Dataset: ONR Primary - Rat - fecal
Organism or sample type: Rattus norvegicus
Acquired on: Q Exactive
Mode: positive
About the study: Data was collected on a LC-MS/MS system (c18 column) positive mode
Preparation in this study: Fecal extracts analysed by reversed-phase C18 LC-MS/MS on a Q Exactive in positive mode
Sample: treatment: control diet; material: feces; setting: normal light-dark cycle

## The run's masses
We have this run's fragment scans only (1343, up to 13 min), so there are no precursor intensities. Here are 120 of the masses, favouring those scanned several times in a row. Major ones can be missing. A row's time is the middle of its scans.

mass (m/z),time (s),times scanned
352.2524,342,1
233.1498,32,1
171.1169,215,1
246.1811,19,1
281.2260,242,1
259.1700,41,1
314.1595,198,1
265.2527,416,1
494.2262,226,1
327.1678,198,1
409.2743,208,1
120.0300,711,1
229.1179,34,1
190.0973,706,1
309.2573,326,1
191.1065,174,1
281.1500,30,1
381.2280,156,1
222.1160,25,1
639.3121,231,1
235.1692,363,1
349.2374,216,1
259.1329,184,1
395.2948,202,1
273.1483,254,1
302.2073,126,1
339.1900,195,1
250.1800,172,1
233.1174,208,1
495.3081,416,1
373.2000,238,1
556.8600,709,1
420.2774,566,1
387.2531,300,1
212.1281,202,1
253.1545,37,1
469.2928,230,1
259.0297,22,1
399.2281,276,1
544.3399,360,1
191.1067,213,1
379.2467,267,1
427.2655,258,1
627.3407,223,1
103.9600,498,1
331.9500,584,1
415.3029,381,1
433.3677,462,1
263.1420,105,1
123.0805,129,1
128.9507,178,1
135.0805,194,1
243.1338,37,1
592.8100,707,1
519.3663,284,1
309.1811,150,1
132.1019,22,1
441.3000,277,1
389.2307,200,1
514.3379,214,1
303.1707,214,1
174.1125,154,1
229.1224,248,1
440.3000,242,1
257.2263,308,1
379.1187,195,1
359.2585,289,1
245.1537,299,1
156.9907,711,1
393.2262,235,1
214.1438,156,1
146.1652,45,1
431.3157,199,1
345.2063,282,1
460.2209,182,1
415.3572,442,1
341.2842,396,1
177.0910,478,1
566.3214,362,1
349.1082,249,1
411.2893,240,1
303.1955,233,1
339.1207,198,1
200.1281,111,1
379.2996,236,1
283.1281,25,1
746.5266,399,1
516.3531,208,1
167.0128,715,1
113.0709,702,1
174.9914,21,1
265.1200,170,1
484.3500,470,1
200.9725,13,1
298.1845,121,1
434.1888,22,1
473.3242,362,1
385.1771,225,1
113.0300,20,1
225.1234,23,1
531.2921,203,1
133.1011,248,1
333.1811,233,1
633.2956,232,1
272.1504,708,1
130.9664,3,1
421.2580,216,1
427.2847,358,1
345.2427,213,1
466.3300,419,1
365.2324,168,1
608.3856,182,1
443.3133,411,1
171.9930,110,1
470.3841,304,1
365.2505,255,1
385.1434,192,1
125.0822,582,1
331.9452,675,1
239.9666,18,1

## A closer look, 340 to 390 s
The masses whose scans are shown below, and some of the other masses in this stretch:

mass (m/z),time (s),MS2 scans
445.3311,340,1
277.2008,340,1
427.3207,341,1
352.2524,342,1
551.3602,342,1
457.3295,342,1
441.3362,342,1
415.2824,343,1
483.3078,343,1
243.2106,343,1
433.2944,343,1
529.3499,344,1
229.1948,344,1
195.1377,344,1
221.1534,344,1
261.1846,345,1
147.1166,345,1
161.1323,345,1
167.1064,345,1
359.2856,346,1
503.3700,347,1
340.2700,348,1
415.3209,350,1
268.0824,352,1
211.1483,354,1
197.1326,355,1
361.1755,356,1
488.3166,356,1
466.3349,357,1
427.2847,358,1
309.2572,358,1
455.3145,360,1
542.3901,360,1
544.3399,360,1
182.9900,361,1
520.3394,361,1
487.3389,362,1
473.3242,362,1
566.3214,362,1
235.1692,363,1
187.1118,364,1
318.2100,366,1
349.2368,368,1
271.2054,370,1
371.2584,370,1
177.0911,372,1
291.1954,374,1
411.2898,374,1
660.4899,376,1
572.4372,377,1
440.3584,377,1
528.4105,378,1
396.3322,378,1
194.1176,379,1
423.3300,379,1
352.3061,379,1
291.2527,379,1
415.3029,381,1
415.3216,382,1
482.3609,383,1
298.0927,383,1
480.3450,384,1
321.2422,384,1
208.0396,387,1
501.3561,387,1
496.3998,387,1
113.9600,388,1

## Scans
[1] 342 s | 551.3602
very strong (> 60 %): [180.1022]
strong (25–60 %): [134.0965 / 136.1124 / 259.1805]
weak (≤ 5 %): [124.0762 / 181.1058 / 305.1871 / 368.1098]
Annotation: By mass alone: 136.1124 C9H14N+, 134.0965 C9H12N+. Formula: undetermined. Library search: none.

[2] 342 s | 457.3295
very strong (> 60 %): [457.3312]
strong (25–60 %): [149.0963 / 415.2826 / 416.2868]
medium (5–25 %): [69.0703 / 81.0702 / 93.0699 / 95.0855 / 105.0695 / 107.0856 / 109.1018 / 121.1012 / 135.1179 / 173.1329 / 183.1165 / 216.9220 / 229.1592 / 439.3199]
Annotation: Tentative composition C27H46NaO4+. Confidence 0.58.
Peaks:
457.3312 precursor
439.3199 C27H44NaO3+
415.2826 C24H40NaO4+
229.1592 C16H21O+
183.1165 C14H15+
173.1329 C13H17+
149.0963 C10H13O+
135.1179 C10H15+
121.1012 C9H13+
109.1018 C8H13+
107.0856 C8H11+
105.0695 C8H9+
95.0855 C7H11+
93.0699 C7H9+
81.0702 C6H9+
69.0703 C5H9+
Possible structures for C27H46O4 [M+Na]+ (probability):
CC(C)OC1CC2CC(O)CCC2(C)C2CCC3(C)C(C(C)CCC(=O)O)CCC3C12, p=0.04
CC(C)OC(=O)CCC(C)C1CCC2C3C(O)CC4CC(O)CCC4(C)C3CCC12C, p=0.03
CC(C)OC(=O)CCC(C)C1CCC2C3CCC4CC(O)CCC4(C)C3CC(O)C12C (in silico), p=0.03
something else, p=0.90

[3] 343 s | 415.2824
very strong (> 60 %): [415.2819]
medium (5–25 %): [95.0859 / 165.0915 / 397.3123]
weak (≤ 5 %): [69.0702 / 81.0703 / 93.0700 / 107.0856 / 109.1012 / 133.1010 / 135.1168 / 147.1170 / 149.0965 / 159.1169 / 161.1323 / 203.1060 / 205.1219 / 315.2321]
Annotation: C24H40NaO4+; most likely C24H40O4 as [M+Na]+. No structure assigned. Confidence 0.71.
Peaks:
415.2819 precursor
315.2321 C21H31O2+
205.1219 C13H17O2+
203.1060 C13H15O2+
165.0915 C10H13O2+
161.1323 C12H17+
159.1169 C12H15+
149.0965 C10H13O+
147.1170 C11H15+
135.1168 C10H15+
133.1010 C10H13+
109.1012 C8H13+
107.0856 C8H11+
95.0859 C7H11+
93.0700 C7H9+
81.0703 C6H9+
69.0702 C5H9+
Possible structures for C24H40O4 [M+Na]+ (probability):
Isodeoxycholic acid, CC(CCC(=O)O)C1CCC2C3C(O)CC4CCCCC4(C)C3CC(O)C12C, p=0.07
CC(CCC(=O)O)C1CCC2C3CCC4CC(O)CCC4(C)C3C(O)CC12C, p=0.06
CC(CCC(=O)O)C1CCC2C3CCC4(O)CC(O)CCC4(C)C3CCC12C, p=0.06
CC(CCC(=O)O)C1CC(O)C2C3CCC4CC(O)CCC4(C)C3CCC12C, p=0.04
1beta,3alpha-Dihydroxy-5beta-cholan-24-oic Acid, CC(CCC(=O)O)C1CCC2C3CCC4CC(O)CC(O)C4(C)C3CCC12C, p=0.04
something else, p=0.73

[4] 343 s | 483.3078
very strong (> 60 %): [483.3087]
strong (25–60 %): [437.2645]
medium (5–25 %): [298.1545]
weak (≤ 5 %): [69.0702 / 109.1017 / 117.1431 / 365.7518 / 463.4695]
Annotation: By mass alone: 109.1017 C8H13+, 69.0702 C5H9+. Formula: undetermined. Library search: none.

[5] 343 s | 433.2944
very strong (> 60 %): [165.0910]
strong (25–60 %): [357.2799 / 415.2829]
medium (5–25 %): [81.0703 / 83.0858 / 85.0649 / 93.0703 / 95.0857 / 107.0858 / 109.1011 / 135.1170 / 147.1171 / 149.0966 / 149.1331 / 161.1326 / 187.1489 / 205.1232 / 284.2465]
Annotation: Tentative composition C26H41O5+. Confidence 0.70.
Peaks:
357.2799 C24H37O2+
205.1232 C13H17O2+
187.1489 C14H19+
165.0910 C10H13O2+
161.1326 C12H17+
149.1331 C11H17+
149.0966 C10H13O+
147.1171 C11H15+
135.1170 C10H15+
109.1011 C8H13+
107.0858 C8H11+
95.0857 C7H11+
93.0703 C7H9+
85.0649 C5H9O+
83.0858 C6H11+
81.0703 C6H9+

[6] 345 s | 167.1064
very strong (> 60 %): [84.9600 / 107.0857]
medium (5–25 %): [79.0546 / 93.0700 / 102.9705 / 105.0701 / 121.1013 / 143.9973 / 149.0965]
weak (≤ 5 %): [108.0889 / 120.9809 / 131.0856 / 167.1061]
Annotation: Ion formula C10H15O2+; adduct and structure open. Confidence 1.00.
Peaks:
167.1061 precursor
149.0965 C10H13O+
131.0856 C10H11+
121.1013 C9H13+
107.0857 C8H11+
105.0701 C8H9+
93.0700 C7H9+
79.0546 C6H7+

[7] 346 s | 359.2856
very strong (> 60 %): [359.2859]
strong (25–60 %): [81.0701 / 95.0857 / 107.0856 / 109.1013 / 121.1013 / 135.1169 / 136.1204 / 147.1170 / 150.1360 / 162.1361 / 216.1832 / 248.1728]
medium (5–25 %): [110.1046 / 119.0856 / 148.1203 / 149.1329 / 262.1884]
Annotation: By mass alone: 149.1329 C11H17+, 147.1170 C11H15+, 135.1169 C10H15+, 121.1013 C9H13+, 119.0856 C9H11+, 109.1013 C8H13+, 107.0856 C8H11+, 95.0857 C7H11+, 81.0701 C6H9+. Formula: undetermined. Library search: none.

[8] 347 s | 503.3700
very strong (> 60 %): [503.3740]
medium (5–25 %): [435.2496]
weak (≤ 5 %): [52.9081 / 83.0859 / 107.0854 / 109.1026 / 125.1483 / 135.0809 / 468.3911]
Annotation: By mass alone: 135.0809 C9H11O+, 107.0854 C8H11+, 83.0859 C6H11+. Formula: undetermined. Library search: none.

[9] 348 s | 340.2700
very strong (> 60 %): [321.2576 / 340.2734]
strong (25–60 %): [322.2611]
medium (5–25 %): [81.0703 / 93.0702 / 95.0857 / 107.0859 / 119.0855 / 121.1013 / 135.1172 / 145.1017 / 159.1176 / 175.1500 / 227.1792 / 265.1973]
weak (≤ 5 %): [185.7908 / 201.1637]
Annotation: By mass alone: 135.1172 C10H15+, 121.1013 C9H13+, 119.0855 C9H11+, 107.0859 C8H11+, 95.0857 C7H11+, 93.0702 C7H9+, 81.0703 C6H9+. Formula: undetermined. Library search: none.

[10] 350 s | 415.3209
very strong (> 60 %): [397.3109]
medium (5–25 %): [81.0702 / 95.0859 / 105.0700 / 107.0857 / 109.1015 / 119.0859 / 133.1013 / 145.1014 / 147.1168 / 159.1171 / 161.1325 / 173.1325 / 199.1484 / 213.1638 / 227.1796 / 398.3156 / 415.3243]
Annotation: [M+H-2H2O]+, C27H46O5, C12C(O)CC3CC(O)CCC3(C)C1CC(O)C1(C)C(C(C)CCCC(C)C(=O)O)CCC21, trihydroxycholestanoic acid [level 2]. Compound class: Lipids and lipid-like molecules / Steroids and steroid derivatives.
Peaks:
415.3243 precursor
397.3109 C27H41O2+
227.1796 C17H23+
213.1638 C16H21+
199.1484 C15H19+
173.1325 C13H17+
161.1325 C12H17+
159.1171 C12H15+
147.1168 C11H15+
145.1014 C11H13+
133.1013 C10H13+
119.0859 C9H11+
109.1015 C8H13+
107.0857 C8H11+
105.0700 C8H9+
95.0859 C7H11+

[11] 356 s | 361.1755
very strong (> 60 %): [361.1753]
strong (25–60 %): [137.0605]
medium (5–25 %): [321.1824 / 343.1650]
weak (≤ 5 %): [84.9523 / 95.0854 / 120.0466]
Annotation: Best formula C19H24N2O5 as [M+H]+; not identified further.
Peaks:
361.1753 precursor
343.1650 C19H23N2O4+
137.0605 C8H9O2+
95.0854 C7H11+

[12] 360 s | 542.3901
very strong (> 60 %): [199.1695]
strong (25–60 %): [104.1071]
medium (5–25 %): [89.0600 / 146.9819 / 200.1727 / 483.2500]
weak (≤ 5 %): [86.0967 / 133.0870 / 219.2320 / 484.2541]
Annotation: Ion formula C26H56NO10+; adduct and structure open. Confidence 0.96. Class: Fatty Acyls.
Peaks:
199.1695 C12H23O2+
89.0600 C4H9O2+

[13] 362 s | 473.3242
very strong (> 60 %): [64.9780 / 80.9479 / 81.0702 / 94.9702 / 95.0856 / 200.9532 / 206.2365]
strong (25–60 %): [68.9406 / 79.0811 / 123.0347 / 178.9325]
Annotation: Tentative composition C27H46NaO5+. Another ion of the same compound would help confirm this.

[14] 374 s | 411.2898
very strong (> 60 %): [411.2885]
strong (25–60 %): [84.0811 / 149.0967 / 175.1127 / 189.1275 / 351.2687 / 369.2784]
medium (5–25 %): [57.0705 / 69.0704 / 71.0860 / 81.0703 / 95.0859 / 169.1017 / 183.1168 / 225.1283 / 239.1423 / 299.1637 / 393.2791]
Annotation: Mass differences fit H2O to 393.2791, C2H4O2 to 351.2687. By mass alone: 169.1017 C13H13+, 149.0967 C10H13O+, 95.0859 C7H11+, 84.0811 C5H10N+, 81.0703 C6H9+, 71.0860 C5H11+, 69.0704 C5H9+, 57.0705 C4H9+. Possible markers: 84.0811 (lysine or pipecolate immonium). Formula: undetermined. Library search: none.

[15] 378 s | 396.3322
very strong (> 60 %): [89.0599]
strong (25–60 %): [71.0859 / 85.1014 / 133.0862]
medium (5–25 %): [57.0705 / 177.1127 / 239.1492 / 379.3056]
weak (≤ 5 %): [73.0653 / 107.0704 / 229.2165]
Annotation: Tentatively 2-[2-[2-[2-(2-decoxyethoxy)ethoxy]ethoxy]ethoxy]ethanol, CCCCCCCCCCOCCOCCOCCOCCOCCO or a related isomer (C20H42O6, [M+NH4]+). Confidence 0.53.
Peaks:
379.3056 C20H43O6+
239.1492 C10H23O6+
177.1127 C8H17O4+
133.0862 C6H13O3+
89.0599 C4H9O2+
85.1014 C6H13+
71.0859 C5H11+
57.0705 C4H9+

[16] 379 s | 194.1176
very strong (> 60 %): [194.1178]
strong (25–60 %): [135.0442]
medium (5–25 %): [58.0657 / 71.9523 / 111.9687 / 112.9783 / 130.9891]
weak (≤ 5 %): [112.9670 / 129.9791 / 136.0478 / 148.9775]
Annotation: C11H16NO2+; most likely C11H16NO2 as [M]+. No structure assigned. Confidence 0.81.
Peaks:
194.1178 precursor
135.0442 C8H7O2+
58.0657 C3H8N+
Possible structures for C11H16NO2 [M]+ (probability):
(4-carboxyphenyl)methyl-trimethylazanium, C[N+](C)(C)Cc1ccc(C(=O)O)cc1, p=0.48
(3-carboxyphenyl)methyl-trimethylazanium, C[N+](C)(C)Cc1cccc(C(=O)O)c1, p=0.03
something else, p=0.49

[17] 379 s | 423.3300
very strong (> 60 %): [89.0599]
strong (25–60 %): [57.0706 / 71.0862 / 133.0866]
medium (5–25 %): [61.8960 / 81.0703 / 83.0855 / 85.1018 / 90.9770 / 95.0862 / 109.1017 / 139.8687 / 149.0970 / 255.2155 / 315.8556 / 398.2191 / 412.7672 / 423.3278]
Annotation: Tentatively CCCCCCCCCCOCCOCCOCCOCCOCCOCCO or a related isomer (C22H46O7, [M+H]+). Confidence 0.56. Class: Organooxygen compounds.
Peaks:
423.3278 precursor
149.0970 C10H13O+
133.0866 C6H13O3+
109.1017 C8H13+
95.0862 C7H11+
89.0599 C4H9O2+
85.1018 C6H13+
83.0855 C6H11+
81.0703 C6H9+
71.0862 C5H11+
57.0706 C4H9+

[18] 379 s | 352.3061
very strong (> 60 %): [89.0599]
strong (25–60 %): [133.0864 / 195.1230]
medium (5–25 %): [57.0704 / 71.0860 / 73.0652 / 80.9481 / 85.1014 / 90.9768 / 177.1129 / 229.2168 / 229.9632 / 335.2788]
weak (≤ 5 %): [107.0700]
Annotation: Tentatively 2-[2-[2-(2-decoxyethoxy)ethoxy]ethoxy]ethanol, CCCCCCCCCCOCCOCCOCCOCCO or a related isomer (C18H38O5, [M+NH4]+). Confidence 0.62. Class: Organooxygen compounds.
Peaks:
335.2788 C18H39O5+
195.1230 C8H19O5+
107.0700 C4H11O3+
85.1014 C6H13+
73.0652 C4H9O+
71.0860 C5H11+
57.0704 C4H9+

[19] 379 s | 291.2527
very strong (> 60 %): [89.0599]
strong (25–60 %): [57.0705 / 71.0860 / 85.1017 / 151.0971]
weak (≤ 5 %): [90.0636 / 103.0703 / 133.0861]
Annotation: [M+H]+ of C16H34O4; probably 2-[2-(2-decoxyethoxy)ethoxy]ethanol, CCCCCCCCCCOCCOCCOCCO or a near isomer. Confidence 0.73. Class: Organooxygen compounds.
Peaks:
151.0971 C6H15O4+
85.1017 C6H13+
71.0860 C5H11+
57.0705 C4H9+

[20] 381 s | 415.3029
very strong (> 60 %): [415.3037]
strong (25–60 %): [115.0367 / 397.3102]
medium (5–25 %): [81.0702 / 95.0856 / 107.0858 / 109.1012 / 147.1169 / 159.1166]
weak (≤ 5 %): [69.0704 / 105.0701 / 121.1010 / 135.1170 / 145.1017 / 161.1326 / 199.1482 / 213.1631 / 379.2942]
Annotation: Tentative composition C21H44NaO6+. This spectrum alone may not be enough to confirm it. Confidence 0.50.
Peaks:
415.3037 precursor
199.1482 C15H19+
161.1326 C12H17+
159.1166 C12H15+
147.1169 C11H15+
145.1017 C11H13+
135.1170 C10H15+
121.1010 C9H13+
115.0367 C3H8NaO3+
109.1012 C8H13+
107.0858 C8H11+
105.0701 C8H9+
95.0856 C7H11+
81.0702 C6H9+
69.0704 C5H9+

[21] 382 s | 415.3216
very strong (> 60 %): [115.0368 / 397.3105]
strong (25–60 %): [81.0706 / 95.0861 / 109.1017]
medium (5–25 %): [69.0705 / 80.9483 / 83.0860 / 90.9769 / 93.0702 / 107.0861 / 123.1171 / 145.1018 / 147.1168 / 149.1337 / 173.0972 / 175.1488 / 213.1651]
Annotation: Ion formula C27H43O3+; adduct and structure open. Confidence 0.99. Class: Steroids and steroid derivatives.
Peaks:
397.3105 C27H41O2+
213.1651 C16H21+
175.1488 C13H19+
173.0972 C12H13O+
149.1337 C11H17+
147.1168 C11H15+
145.1018 C11H13+
123.1171 C9H15+
109.1017 C8H13+
107.0861 C8H11+
95.0861 C7H11+
93.0702 C7H9+
83.0860 C6H11+
81.0706 C6H9+
69.0705 C5H9+

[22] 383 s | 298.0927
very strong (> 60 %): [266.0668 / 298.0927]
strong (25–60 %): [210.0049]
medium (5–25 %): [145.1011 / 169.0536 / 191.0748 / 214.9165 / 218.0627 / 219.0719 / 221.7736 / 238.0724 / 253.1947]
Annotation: C14H20NO2S2+; most likely C14H19NO2S2 as [M+H]+. No structure assigned. Confidence 0.81.
Peaks:
298.0927 precursor
266.0668 C13H16NOS2+
238.0724 C12H16NS2+
219.0719 C12H13NOS+•
210.0049 C9H8NOS2+
145.1011 C11H13+

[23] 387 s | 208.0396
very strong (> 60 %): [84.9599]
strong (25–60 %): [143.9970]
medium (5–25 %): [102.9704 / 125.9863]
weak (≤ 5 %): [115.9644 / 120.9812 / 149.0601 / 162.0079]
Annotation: Likely calcium adduct ion: CaC7H10N3O2+. Confidence 0.80.

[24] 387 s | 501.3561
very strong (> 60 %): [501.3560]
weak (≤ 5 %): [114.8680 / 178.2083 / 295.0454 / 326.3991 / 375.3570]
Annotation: Ion formula C29H50NaO5+; adduct and structure open. Another ion of the same compound would help confirm this.

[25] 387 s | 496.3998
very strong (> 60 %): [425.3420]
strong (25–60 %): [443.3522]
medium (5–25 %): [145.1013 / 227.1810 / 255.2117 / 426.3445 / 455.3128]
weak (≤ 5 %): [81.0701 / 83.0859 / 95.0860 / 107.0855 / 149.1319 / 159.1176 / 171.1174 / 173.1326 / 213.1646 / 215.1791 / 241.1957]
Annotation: Tentatively CCC(CCC(C)C1CCC2C3C(O)CC4CC(O)CCC4(C)C3CC(O)C12C)C(C)C(=O)O or a related isomer (C29H50O5, [M+NH4]+). Confidence 0.52.
Peaks:
443.3522 C29H47O3+
425.3420 C29H45O2+
255.2117 C19H27+
215.1791 C16H23+
213.1646 C16H21+
159.1176 C12H15+
145.1013 C11H13+
107.0855 C8H11+
95.0860 C7H11+

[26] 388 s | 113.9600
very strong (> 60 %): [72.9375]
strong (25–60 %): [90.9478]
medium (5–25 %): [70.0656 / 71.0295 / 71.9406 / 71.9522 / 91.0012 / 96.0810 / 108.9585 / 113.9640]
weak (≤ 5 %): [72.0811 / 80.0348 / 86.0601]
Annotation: Formula: undetermined. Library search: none.

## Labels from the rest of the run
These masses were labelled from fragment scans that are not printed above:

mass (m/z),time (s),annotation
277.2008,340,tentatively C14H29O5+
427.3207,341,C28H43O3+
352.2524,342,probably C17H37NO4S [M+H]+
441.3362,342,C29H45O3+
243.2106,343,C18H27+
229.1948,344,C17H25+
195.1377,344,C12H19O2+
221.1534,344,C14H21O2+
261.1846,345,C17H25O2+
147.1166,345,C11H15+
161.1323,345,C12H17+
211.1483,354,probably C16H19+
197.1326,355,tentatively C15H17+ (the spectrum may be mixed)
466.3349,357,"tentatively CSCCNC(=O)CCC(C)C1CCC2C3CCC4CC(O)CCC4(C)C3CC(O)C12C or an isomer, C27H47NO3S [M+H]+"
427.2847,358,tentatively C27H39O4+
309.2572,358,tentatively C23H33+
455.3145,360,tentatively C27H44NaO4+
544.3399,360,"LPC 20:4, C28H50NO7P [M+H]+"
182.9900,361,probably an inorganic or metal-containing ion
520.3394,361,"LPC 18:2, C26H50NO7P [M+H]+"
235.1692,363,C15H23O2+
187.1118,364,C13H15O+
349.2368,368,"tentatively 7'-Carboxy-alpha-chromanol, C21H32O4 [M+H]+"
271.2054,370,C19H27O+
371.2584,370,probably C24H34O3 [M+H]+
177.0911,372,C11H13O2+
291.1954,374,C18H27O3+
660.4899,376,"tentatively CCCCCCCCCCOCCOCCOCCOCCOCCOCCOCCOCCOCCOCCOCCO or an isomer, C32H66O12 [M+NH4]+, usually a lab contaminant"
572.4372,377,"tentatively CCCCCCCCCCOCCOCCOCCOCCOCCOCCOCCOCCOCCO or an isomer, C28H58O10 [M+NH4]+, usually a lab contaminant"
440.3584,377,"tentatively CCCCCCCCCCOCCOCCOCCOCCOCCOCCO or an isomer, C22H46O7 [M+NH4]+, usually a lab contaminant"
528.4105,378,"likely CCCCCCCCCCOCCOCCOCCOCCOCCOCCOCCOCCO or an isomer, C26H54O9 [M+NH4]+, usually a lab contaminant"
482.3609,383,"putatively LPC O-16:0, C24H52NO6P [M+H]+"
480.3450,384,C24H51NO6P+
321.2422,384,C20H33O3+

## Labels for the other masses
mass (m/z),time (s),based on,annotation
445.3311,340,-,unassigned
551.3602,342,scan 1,unassigned
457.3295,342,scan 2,tentatively C27H46NaO4+
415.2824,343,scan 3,probably C24H40O4 [M+Na]+
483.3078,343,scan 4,unassigned
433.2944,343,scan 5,tentatively C26H41O5+
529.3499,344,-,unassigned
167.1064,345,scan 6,C10H15O2+
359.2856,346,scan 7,unassigned
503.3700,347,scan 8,unassigned
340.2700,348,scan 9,unassigned
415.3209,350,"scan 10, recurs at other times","putatively trihydroxycholestanoic acid, C27H46O5 [M+H-2H2O]+ (perhaps background, or a peak's tail)"
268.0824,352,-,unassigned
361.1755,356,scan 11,probably C19H24N2O5 [M+H]+
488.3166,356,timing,probably [M+Na]+ of the molecule that gives 466.3349 (C27H47NO3S)
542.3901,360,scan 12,C26H56NO10+
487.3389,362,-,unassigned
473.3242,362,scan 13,tentatively C27H46NaO5+
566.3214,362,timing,probably [M+Na]+ of the molecule that gives 544.3399 (LPC 20:4)
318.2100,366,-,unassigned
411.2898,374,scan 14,unassigned
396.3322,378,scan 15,"tentatively 2-[2-[2-[2-(2-decoxyethoxy)ethoxy]ethoxy]ethoxy]ethanol or an isomer, C20H42O6 [M+NH4]+, usually a lab contaminant"
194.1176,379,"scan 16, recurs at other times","probably C11H16NO2 [M]+ (perhaps background, or a peak's tail)"
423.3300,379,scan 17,"tentatively CCCCCCCCCCOCCOCCOCCOCCOCCOCCO or an isomer, C22H46O7 [M+H]+, usually a lab contaminant"
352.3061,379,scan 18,"tentatively 2-[2-[2-(2-decoxyethoxy)ethoxy]ethoxy]ethanol or an isomer, C18H38O5 [M+NH4]+, usually a lab contaminant"
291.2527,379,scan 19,"likely 2-[2-(2-decoxyethoxy)ethoxy]ethanol or an isomer, C16H34O4 [M+H]+, usually a lab contaminant"
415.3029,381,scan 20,tentatively C21H44NaO6+
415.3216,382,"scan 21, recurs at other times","C27H43O3+ (perhaps background, or a peak's tail)"
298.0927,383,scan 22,probably C14H19NO2S2 [M+H]+
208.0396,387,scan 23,probably a calcium adduct ion
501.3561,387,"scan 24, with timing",probably [M+Na]+ of the molecule that gives 496.3998 (C29H50O5)
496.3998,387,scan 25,"tentatively CCC(CCC(C)C1CCC2C3C(O)CC4CC(O)CCC4(C)C3CC(O)C12C)C(C)C(=O)O or an isomer, C29H50O5 [M+NH4]+"
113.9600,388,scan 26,unassigned

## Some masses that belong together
- At 357 s, 2 masses probably come from one molecule, tentatively CSCCNC(=O)CCC(C)C1CCC2C3CCC4CC(O)CCC4(C)C3CC(O)C12C or an isomer (C27H47NO3S): 466.3349 [M+H]+ and 488.3166 [M+Na]+.
- At 360 s, 2 masses probably come from one molecule, LPC 20:4 (C28H50NO7P): 544.3399 [M+H]+ and 566.3214 [M+Na]+.
- At 387 s, 2 masses probably come from one molecule, tentatively CCC(CCC(C)C1CCC2C3C(O)CC4CC(O)CCC4(C)C3CC(O)C12C)C(C)C(=O)O or an isomer (C29H50O5): 496.3998 [M+NH4]+ and 501.3561 [M+Na]+.